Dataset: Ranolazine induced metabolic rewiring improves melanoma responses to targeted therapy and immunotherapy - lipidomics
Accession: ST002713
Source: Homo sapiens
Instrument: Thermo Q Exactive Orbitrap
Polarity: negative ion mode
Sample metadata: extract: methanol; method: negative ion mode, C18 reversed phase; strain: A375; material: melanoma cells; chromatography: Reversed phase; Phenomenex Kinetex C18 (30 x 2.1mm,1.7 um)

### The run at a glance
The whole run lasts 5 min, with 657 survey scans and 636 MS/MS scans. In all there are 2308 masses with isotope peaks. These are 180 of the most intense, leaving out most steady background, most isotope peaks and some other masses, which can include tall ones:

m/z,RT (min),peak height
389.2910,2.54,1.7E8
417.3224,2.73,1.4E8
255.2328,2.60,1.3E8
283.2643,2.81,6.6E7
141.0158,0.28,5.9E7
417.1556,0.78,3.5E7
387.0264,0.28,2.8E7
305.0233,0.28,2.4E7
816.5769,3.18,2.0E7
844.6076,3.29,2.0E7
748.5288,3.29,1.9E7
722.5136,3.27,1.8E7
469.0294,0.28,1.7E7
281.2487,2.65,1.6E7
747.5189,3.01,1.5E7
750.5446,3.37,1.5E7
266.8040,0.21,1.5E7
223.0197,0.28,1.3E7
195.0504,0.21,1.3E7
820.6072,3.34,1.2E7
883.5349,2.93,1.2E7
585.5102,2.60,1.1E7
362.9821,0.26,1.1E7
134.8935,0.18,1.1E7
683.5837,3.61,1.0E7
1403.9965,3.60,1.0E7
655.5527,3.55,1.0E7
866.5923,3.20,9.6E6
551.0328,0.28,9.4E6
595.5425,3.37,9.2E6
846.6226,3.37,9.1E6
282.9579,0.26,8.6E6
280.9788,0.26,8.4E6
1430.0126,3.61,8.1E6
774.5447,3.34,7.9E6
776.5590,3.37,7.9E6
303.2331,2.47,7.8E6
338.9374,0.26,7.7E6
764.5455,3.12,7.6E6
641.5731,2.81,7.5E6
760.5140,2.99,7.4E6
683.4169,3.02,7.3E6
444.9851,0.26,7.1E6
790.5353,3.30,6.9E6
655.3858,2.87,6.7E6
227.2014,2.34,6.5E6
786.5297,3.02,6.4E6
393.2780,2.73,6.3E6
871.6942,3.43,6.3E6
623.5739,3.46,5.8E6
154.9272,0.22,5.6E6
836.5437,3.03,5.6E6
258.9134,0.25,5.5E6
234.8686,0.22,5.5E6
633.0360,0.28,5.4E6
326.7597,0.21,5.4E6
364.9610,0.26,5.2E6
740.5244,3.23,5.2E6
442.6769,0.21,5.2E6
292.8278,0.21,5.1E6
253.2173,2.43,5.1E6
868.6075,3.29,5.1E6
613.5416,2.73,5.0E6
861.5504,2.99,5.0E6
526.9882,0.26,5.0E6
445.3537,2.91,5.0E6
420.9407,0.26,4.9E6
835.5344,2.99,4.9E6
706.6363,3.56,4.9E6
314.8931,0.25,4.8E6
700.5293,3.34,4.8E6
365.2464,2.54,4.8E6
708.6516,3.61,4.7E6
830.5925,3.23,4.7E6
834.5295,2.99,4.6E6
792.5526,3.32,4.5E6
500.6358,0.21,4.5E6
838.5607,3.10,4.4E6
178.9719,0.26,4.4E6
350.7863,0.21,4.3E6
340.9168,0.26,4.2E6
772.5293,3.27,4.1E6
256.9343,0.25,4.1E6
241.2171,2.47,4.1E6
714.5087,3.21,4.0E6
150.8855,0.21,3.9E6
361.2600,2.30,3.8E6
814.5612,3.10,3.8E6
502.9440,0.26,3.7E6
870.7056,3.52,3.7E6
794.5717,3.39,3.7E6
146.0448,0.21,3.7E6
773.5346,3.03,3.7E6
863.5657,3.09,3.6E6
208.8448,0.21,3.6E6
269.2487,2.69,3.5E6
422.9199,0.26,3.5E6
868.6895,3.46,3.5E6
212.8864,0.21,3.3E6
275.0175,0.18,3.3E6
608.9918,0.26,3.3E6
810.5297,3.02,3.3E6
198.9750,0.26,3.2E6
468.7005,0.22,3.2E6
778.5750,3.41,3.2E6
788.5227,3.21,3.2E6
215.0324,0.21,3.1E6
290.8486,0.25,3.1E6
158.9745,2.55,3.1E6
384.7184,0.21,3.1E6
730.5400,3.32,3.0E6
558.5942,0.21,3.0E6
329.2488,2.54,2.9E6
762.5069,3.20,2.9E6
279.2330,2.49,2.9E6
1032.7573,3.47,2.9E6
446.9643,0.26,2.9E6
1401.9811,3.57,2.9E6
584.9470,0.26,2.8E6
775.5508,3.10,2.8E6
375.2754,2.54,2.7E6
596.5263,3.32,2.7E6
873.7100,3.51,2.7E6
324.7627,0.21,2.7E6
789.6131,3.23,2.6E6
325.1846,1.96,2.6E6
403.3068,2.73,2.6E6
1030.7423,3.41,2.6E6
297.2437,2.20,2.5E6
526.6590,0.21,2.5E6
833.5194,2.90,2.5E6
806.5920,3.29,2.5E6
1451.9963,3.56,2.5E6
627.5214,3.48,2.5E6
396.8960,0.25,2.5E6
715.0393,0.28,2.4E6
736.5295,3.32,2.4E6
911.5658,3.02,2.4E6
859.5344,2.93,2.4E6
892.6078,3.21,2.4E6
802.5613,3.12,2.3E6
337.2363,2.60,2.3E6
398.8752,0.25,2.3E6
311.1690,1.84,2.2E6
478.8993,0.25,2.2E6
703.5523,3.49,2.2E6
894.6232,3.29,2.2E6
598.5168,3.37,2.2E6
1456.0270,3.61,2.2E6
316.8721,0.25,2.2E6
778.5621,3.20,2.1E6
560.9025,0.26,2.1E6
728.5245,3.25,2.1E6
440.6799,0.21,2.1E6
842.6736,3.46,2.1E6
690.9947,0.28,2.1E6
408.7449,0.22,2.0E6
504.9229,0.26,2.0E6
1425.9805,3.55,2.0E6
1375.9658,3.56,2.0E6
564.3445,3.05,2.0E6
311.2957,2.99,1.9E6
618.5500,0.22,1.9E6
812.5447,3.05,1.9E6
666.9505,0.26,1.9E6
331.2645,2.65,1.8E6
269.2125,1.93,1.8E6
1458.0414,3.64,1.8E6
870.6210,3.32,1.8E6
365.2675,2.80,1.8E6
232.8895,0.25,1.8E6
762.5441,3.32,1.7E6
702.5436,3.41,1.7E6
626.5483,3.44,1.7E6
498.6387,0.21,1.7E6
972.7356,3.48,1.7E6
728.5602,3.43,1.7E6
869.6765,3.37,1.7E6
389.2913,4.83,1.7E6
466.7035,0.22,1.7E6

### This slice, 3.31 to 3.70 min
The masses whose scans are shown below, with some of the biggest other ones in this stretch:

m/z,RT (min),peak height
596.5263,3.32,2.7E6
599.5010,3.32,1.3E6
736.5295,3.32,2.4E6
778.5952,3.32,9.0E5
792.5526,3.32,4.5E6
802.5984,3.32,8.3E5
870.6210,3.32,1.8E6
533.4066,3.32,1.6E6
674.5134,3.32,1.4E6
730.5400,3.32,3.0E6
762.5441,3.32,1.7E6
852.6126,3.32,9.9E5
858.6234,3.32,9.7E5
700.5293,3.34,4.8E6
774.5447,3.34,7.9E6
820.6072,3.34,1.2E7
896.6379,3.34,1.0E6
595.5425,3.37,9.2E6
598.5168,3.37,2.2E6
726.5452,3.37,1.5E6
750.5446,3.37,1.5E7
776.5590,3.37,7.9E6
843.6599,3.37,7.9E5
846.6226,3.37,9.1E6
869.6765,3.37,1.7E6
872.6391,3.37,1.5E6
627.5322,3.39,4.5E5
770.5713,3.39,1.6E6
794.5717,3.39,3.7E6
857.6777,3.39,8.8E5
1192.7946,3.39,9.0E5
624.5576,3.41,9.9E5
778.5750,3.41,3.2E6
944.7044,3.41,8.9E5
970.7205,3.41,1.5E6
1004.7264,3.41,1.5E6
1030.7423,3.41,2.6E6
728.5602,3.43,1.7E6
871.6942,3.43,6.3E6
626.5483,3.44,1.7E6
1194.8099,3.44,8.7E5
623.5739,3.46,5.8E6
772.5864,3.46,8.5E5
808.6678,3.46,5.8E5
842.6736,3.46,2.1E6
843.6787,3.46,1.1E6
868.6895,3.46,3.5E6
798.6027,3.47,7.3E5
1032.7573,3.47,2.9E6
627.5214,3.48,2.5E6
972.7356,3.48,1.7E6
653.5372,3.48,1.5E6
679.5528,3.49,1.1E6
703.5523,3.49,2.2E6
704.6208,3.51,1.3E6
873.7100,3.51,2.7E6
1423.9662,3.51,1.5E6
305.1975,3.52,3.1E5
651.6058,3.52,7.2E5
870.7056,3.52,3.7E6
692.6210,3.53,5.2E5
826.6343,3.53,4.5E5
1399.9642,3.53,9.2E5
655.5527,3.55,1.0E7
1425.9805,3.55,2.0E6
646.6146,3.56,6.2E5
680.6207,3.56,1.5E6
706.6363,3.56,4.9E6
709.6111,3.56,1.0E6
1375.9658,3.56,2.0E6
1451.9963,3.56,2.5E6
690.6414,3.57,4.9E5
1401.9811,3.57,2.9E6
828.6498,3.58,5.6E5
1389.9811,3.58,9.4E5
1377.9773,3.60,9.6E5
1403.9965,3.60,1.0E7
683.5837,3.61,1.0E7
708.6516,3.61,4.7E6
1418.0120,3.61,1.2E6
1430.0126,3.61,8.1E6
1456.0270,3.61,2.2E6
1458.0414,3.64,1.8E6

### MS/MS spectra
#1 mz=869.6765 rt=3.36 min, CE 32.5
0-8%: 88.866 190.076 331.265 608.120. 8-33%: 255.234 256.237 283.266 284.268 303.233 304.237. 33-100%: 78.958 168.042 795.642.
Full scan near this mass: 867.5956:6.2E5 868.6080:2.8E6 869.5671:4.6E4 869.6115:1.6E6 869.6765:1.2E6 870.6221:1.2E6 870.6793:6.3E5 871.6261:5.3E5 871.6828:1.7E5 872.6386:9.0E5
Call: Composition C49H94N2O8P-; not identified further. The spectrum may be mixed.

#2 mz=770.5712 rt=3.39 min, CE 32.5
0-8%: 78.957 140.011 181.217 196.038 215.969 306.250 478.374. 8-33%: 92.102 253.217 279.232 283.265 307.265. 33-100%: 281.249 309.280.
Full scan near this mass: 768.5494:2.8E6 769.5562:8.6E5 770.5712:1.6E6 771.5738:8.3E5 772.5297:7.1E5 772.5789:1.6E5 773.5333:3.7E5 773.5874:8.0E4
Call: The fragments point to phosphatidylethanolamine: PE 18:1_20:1, C43H82NO8P, [M-H]-.
Peaks:
309.280 C20H37O2-
307.265 C20H35O2-
283.265 C18H35O2-
281.249 C18H33O2-
279.232 C18H31O2-
253.217 C16H29O2-
196.038 C5H11NO5P-
140.011 C2H7NO4P-

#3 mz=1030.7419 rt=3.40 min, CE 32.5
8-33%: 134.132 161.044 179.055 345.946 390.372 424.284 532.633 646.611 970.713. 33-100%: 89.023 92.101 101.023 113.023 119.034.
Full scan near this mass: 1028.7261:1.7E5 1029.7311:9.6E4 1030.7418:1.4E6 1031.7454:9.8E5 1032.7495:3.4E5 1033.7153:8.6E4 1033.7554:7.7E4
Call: Composition C56H104NO15-; not identified further.

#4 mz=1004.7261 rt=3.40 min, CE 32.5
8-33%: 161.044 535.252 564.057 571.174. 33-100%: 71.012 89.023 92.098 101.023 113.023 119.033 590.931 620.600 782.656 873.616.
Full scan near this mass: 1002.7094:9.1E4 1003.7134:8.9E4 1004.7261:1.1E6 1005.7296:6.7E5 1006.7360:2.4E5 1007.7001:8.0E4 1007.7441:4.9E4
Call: Ion formula probably C54H102NO15-.

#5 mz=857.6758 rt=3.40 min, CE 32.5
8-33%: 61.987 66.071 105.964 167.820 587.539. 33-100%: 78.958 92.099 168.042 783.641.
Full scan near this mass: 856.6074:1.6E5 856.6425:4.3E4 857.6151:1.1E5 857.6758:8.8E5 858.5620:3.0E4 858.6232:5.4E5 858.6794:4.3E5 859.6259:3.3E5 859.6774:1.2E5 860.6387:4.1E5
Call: Composition C48H94N2O8P-; not identified further.

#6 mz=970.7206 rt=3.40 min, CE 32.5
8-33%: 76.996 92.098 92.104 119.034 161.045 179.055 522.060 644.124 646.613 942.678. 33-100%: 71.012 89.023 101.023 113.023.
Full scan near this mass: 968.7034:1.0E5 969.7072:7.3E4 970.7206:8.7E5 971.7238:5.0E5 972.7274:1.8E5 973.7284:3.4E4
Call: Ion formula probably C54H100NO13-. A better scan would help confirm this.

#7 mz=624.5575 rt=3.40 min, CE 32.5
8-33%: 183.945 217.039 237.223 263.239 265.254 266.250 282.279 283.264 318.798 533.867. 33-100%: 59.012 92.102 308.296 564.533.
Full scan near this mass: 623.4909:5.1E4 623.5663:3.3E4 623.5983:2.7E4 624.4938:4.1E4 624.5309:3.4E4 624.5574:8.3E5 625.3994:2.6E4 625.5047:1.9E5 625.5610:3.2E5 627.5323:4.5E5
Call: Composition C38H74NO5-; not identified further.

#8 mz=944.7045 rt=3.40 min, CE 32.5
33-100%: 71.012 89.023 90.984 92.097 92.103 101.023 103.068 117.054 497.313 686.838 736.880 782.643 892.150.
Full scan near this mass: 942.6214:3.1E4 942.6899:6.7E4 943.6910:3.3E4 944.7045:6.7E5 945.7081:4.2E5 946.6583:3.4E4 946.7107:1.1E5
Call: Composition C52H98NO13-; not identified further. Some main peaks are unassigned, so the spectrum may be mixed.

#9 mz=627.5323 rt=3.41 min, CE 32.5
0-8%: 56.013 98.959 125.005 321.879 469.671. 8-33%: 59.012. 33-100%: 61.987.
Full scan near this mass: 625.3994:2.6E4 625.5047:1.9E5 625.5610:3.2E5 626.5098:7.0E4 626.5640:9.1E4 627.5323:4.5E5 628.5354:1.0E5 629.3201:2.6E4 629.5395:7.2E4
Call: Likely inorganic or metal-containing ion. Estimated probability 0.65.

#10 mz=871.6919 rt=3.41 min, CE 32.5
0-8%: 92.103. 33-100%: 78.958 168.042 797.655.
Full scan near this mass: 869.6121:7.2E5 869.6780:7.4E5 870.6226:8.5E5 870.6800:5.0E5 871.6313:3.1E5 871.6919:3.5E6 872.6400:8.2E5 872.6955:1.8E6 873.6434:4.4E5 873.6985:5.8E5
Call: C49H96N2O8P-; most likely C47H93N2O6P as [M+CH3COO]-. No structure assigned. Estimated probability 0.98. Class: Sphingolipids.
Peaks:
797.655 C46H90N2O6P-
168.042 C4H11NO4P-

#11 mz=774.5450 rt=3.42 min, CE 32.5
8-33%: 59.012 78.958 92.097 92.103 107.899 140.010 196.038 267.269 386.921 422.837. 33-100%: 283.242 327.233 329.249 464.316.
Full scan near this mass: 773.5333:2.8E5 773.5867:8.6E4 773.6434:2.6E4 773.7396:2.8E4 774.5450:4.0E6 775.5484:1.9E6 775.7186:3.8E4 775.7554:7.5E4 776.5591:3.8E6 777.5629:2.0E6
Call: Tentatively the lipid PE O-40:7 (C45H78NO7P, [M-H]-). Estimated probability 0.55.
Peaks:
464.316 C30H42NO3-
329.249 C22H33O2-
327.233 C22H31O2-
283.242 C21H31-
267.269 C18H35O-
196.038 C5H11NO5P-

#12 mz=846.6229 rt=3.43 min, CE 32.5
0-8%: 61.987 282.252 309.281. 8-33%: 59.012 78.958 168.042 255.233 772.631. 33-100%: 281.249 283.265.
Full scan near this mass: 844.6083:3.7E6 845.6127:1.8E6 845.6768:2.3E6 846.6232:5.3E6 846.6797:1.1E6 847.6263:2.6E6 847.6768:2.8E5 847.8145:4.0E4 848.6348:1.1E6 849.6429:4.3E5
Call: C46H89NO10P-; most likely C44H86NO8P as [M+CH3COO]-. No structure assigned. Estimated probability 0.93. Class: Glycerophospholipids.
Peaks:
283.265 C18H35O2-
281.249 C18H33O2-
255.233 C16H31O2-
168.042 C4H11NO4P-

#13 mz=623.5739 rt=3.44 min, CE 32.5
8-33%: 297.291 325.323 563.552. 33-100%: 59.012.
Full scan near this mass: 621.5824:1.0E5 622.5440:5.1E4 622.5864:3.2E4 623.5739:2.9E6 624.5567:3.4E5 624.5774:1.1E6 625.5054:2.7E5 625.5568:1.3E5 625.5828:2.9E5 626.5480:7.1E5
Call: Ion formula probably C38H75N2O4-.

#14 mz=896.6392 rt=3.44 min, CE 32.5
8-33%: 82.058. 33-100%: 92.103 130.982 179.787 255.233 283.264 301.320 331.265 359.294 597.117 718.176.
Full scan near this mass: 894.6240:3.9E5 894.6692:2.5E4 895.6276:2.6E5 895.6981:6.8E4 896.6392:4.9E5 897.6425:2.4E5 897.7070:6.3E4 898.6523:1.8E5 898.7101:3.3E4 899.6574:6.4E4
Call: Ion formula probably C50H91NO10P-. Some main peaks are unassigned, so the spectrum may be mixed.

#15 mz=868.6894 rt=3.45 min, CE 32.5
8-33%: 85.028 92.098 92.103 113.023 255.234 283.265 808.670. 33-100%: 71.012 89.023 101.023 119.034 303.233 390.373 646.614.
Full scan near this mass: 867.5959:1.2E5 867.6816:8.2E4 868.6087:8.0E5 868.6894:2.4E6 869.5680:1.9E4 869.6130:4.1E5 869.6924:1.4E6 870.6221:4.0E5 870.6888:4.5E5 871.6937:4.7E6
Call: Composition C50H94NO10-; not identified further.

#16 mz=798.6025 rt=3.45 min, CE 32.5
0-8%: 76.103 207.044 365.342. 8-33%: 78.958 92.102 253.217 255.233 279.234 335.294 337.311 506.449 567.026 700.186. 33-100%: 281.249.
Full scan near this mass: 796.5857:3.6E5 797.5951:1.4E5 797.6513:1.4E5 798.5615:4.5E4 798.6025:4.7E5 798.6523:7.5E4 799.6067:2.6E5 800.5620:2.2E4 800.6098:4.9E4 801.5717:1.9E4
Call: C45H85NO8P-; most likely C45H86NO8P as [M-H]-. No structure assigned. Estimated probability 0.92. Class: Glycerophospholipids.
Peaks:
365.342 C24H45O2-
337.311 C22H41O2-
335.294 C22H39O2-
281.249 C18H33O2-
255.233 C16H31O2-
253.217 C16H29O2-

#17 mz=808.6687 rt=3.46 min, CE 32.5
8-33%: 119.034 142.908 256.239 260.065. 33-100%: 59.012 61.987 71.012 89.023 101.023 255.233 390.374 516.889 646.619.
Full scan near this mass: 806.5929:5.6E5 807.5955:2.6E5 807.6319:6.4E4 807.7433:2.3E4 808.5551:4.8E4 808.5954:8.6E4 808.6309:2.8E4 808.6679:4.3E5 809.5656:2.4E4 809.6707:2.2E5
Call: Ion formula probably C48H90NO8-.

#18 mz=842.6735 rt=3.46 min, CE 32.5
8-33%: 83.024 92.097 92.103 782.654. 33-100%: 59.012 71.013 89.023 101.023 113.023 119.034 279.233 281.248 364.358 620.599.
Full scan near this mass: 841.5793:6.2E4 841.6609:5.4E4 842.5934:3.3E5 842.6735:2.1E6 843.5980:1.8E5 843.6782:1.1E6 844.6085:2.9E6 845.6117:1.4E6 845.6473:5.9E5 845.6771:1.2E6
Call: Composition C48H92NO10-; not identified further.

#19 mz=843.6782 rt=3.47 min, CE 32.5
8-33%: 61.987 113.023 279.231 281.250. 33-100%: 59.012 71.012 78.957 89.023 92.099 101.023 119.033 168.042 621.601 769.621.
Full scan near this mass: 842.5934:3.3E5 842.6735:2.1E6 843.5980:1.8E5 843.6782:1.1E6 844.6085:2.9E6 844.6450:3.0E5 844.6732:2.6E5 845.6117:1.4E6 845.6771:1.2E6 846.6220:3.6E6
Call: Composition C48H92NO10-; not identified further. What was isolated is the M+1 isotope of that ion.

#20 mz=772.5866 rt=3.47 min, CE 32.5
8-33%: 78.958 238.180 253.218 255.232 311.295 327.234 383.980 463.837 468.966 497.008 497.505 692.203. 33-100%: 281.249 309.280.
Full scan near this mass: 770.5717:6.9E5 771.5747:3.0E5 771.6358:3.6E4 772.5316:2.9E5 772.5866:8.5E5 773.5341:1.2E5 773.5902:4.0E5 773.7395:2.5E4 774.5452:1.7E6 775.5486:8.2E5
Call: [M-H]- of PE 38:1, C43H84NO8P. Estimated probability 1.00.
Peaks:
311.295 C20H39O2-
309.280 C20H37O2-
281.249 C18H33O2-
255.232 C16H31O2-
253.218 C16H29O2-

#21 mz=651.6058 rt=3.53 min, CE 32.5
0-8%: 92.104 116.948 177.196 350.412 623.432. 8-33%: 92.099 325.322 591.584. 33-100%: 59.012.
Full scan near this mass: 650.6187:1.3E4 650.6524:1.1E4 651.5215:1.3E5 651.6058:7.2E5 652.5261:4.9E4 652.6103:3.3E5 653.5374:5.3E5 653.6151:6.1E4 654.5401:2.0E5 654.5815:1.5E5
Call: Composition C40H79N2O4-; not identified further. A better scan would help confirm this.

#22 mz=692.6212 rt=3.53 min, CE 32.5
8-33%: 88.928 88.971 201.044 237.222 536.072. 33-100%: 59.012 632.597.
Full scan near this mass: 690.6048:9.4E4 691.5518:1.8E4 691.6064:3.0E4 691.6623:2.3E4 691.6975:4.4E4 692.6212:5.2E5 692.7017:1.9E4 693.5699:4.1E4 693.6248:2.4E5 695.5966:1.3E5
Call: Ion formula probably C43H82NO5-. Some main peaks are unassigned, so the spectrum may be mixed.

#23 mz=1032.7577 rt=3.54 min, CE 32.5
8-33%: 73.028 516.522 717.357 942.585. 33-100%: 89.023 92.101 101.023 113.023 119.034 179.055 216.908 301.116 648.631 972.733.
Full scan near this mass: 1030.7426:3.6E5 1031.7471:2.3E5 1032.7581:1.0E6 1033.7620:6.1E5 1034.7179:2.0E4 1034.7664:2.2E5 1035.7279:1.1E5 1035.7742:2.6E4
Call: Ion formula probably C56H106NO15-. Some main peaks are unassigned, so the spectrum may be mixed.

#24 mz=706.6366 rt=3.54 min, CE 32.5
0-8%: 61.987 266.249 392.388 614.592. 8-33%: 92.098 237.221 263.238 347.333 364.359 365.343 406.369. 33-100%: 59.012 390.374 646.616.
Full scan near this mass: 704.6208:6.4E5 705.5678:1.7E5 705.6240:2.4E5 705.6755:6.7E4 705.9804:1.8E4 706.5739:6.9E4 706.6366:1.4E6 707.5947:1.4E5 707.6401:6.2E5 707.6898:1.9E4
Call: Appears at about the same time as scan 22, and the two masses fit one molecule, C42H81NO3, as [M+HCOO]- there and [M+CH3COO]- here. The ion is then C44H84NO5-.

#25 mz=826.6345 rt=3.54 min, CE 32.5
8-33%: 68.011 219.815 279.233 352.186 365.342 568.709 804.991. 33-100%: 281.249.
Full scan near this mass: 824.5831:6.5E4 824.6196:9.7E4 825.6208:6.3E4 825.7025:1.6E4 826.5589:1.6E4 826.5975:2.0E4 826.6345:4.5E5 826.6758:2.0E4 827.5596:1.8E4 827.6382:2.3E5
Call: [M-H]- of PE 42:2, C47H90NO8P. A better scan would help confirm this. Estimated probability 0.93.
Peaks:
365.342 C24H45O2-
281.249 C18H33O2-
279.233 C18H31O2-

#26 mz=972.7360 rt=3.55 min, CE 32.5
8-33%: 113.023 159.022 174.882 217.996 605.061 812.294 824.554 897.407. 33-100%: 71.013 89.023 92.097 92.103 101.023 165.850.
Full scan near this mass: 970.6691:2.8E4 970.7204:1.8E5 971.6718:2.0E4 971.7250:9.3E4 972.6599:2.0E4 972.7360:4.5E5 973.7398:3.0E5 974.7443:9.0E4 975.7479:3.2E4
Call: Appears at about the same time as scan 23, which has this ion among its fragments, so it may be a piece formed before the scan. Without that clue: Ion formula probably C54H102NO13-. Another ion of the same compound would help confirm this. Some main peaks are unassigned, so the spectrum may be mixed.

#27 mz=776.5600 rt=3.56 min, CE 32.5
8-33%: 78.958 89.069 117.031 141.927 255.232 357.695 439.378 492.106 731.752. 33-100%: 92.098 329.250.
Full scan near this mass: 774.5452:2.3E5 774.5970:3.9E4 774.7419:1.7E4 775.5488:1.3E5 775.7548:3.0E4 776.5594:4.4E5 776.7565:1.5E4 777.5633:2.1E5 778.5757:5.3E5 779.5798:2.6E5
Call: Ion formula probably C45H79NO7P-.

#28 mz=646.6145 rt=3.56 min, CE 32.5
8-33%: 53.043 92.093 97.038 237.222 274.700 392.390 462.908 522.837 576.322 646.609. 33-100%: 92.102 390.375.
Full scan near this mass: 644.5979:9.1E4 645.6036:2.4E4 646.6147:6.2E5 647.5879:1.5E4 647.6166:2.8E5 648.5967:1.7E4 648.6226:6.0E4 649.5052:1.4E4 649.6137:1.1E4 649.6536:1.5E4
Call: Comes out with scan 22, and together they fit one molecule, C42H81NO3, as [M+HCOO]- there and [M-H]- here. So this ion is probably C42H80NO3-.

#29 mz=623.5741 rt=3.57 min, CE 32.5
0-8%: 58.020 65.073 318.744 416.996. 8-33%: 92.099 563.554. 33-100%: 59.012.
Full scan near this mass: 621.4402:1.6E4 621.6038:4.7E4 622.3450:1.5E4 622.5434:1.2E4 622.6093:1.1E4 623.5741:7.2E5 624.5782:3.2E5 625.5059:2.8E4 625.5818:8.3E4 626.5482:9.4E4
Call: Ion formula probably C38H75N2O4-. A better scan would help confirm this.

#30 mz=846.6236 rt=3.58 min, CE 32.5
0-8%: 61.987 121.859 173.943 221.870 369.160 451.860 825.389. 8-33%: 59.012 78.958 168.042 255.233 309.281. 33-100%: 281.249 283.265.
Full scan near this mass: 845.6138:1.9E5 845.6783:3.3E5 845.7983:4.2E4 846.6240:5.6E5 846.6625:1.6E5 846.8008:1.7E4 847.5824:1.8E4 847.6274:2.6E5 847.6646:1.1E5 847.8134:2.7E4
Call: Composition C46H89NO10P-; not identified further. Estimated probability 0.98. Class: Glycerophospholipids. A better scan would help confirm this.
Peaks:
281.249 C18H33O2-
255.233 C16H31O2-
168.042 C4H11NO4P-

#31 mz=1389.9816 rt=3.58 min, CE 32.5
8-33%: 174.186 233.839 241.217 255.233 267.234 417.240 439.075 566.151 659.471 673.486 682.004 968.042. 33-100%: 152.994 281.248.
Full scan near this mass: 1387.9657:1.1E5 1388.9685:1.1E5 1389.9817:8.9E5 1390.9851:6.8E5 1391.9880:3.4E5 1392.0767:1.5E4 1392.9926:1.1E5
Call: Tentatively the lipid CL 67:2 (C76H144O17P2, [M-H]-). Estimated probability 0.52.
Peaks:
417.240 C21H38O6P-
281.248 C18H33O2-
255.233 C16H31O2-
241.217 C15H29O2-

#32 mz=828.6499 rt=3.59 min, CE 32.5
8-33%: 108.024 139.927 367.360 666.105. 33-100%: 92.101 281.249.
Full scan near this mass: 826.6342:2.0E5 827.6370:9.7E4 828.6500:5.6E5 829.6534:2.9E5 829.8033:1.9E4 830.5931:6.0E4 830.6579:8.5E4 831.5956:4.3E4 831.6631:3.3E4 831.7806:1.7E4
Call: Probably PE 42:1, C47H92NO8P, as [M-H]-. A better scan would help confirm this. Estimated probability 0.86.
Peaks:
281.249 C18H33O2-

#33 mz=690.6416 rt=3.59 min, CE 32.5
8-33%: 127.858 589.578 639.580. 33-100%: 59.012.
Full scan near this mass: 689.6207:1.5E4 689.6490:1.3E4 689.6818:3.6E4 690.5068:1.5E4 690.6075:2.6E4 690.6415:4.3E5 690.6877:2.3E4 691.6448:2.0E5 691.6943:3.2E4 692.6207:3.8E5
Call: Composition C44H84NO4-; not identified further. Another ion of the same compound would help confirm this.

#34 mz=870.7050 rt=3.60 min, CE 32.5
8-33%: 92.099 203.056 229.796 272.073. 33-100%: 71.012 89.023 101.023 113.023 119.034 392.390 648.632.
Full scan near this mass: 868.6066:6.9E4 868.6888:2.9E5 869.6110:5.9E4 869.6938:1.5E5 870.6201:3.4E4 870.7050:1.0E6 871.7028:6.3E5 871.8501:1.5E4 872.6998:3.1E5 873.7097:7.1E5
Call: Composition C50H96NO10-; not identified further.

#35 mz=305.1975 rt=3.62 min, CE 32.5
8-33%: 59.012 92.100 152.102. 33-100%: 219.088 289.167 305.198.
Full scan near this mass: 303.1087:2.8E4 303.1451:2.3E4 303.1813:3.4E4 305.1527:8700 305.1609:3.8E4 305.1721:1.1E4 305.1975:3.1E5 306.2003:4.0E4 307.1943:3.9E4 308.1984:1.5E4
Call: Ion formula probably C15H29O6-. A better scan would help confirm this.

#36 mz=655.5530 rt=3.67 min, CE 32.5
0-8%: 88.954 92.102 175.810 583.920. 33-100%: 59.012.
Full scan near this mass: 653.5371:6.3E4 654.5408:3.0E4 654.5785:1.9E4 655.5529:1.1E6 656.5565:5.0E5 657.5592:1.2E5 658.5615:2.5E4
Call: Ion formula probably C39H75O7-.

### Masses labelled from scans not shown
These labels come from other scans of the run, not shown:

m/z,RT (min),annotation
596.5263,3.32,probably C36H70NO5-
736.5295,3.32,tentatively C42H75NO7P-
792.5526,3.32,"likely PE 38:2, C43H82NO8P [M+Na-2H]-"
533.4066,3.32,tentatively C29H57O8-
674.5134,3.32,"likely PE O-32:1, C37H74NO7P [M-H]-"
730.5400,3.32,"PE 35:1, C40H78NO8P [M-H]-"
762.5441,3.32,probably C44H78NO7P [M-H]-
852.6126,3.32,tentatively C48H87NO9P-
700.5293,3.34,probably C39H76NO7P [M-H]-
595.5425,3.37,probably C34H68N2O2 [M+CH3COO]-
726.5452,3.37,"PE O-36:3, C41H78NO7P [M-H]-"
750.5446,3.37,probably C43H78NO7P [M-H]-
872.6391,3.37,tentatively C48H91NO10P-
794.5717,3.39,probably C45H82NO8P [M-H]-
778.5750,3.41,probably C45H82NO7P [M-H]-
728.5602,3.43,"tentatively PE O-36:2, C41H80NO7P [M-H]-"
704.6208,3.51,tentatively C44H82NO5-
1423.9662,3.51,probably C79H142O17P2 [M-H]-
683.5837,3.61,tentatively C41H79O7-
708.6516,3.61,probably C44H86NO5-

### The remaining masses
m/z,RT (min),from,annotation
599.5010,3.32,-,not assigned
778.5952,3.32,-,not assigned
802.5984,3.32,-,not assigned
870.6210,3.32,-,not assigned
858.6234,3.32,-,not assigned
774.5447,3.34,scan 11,"tentatively PE O-40:7, C45H78NO7P [M-H]-"
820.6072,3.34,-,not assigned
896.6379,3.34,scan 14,tentatively C50H91NO10P- (the spectrum may be mixed)
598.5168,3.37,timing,probably [M+NO3]- of the molecule that gives 595.5425 (C34H68N2O2)
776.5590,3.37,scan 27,tentatively C45H79NO7P-
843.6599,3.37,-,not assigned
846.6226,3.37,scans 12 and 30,probably C44H86NO8P [M+CH3COO]-
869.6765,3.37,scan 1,probably C49H94N2O8P- (the spectrum may be mixed)
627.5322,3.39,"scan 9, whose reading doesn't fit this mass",not assigned
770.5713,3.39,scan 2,"PE 18:1_20:1, C43H82NO8P [M-H]-"
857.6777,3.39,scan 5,probably C48H94N2O8P-
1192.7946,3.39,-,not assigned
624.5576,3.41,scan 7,probably C38H74NO5-
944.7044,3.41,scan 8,probably C52H98NO13- (the spectrum may be mixed)
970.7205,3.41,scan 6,tentatively C54H100NO13-
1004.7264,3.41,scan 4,tentatively C54H102NO15-
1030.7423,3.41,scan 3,probably C56H104NO15-
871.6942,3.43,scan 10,probably C47H93N2O6P [M+CH3COO]-
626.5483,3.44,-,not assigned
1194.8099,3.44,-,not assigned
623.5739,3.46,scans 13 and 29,tentatively C38H75N2O4-
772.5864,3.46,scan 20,"PE 38:1, C43H84NO8P [M-H]-"
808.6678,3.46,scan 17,tentatively C48H90NO8-
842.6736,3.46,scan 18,probably C48H92NO10-
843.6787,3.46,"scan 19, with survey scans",probably an isotope peak of 842.6736
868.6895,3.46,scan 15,probably C50H94NO10-
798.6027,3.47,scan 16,probably C45H86NO8P [M-H]-
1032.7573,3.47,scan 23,tentatively C56H106NO15- (the spectrum may be mixed)
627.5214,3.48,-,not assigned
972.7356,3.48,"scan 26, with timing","C54H102NO13-, probably an in-source fragment of the molecule that gives 1032.7573 (tentatively C56H106NO15-)"
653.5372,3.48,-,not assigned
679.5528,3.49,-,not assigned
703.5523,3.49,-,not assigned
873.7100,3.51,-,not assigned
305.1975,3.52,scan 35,tentatively C15H29O6-
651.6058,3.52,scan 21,probably C40H79N2O4-
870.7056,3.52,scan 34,probably C50H96NO10-
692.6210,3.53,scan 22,tentatively C43H82NO5- (the spectrum may be mixed)
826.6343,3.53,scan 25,"likely PE 42:2, C47H90NO8P [M-H]-"
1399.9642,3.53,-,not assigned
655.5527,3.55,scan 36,tentatively C39H75O7-
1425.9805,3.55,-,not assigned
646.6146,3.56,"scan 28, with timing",probably [M-H]- of the molecule that gives 706.6363 (C42H81NO3)
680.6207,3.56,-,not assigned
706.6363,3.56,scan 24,"probably C44H84NO5-, which with 646.6146 and 709.6111 fits [M+CH3COO]- of C42H81NO3"
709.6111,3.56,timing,probably [M+NO3]- of the molecule that gives 706.6363 (C42H81NO3)
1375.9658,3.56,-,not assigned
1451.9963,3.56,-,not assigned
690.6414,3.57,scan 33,probably C44H84NO4-
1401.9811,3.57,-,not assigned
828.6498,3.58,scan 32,"likely PE 42:1, C47H92NO8P [M-H]-"
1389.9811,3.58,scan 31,"tentatively CL 67:2, C76H144O17P2 [M-H]-"
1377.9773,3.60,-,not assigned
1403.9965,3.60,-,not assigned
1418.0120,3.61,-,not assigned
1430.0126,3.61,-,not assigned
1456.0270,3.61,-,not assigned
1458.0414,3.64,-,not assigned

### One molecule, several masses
- At 3.37 min, 2 masses probably come from one molecule, C34H68N2O2: 595.5425 [M+CH3COO]- and 598.5168 [M+NO3]-.
- At 3.56 min, 3 masses probably come from one molecule, C42H81NO3: 706.6363 [M+CH3COO]-, 646.6146 [M-H]- and 709.6111 [M+NO3]-.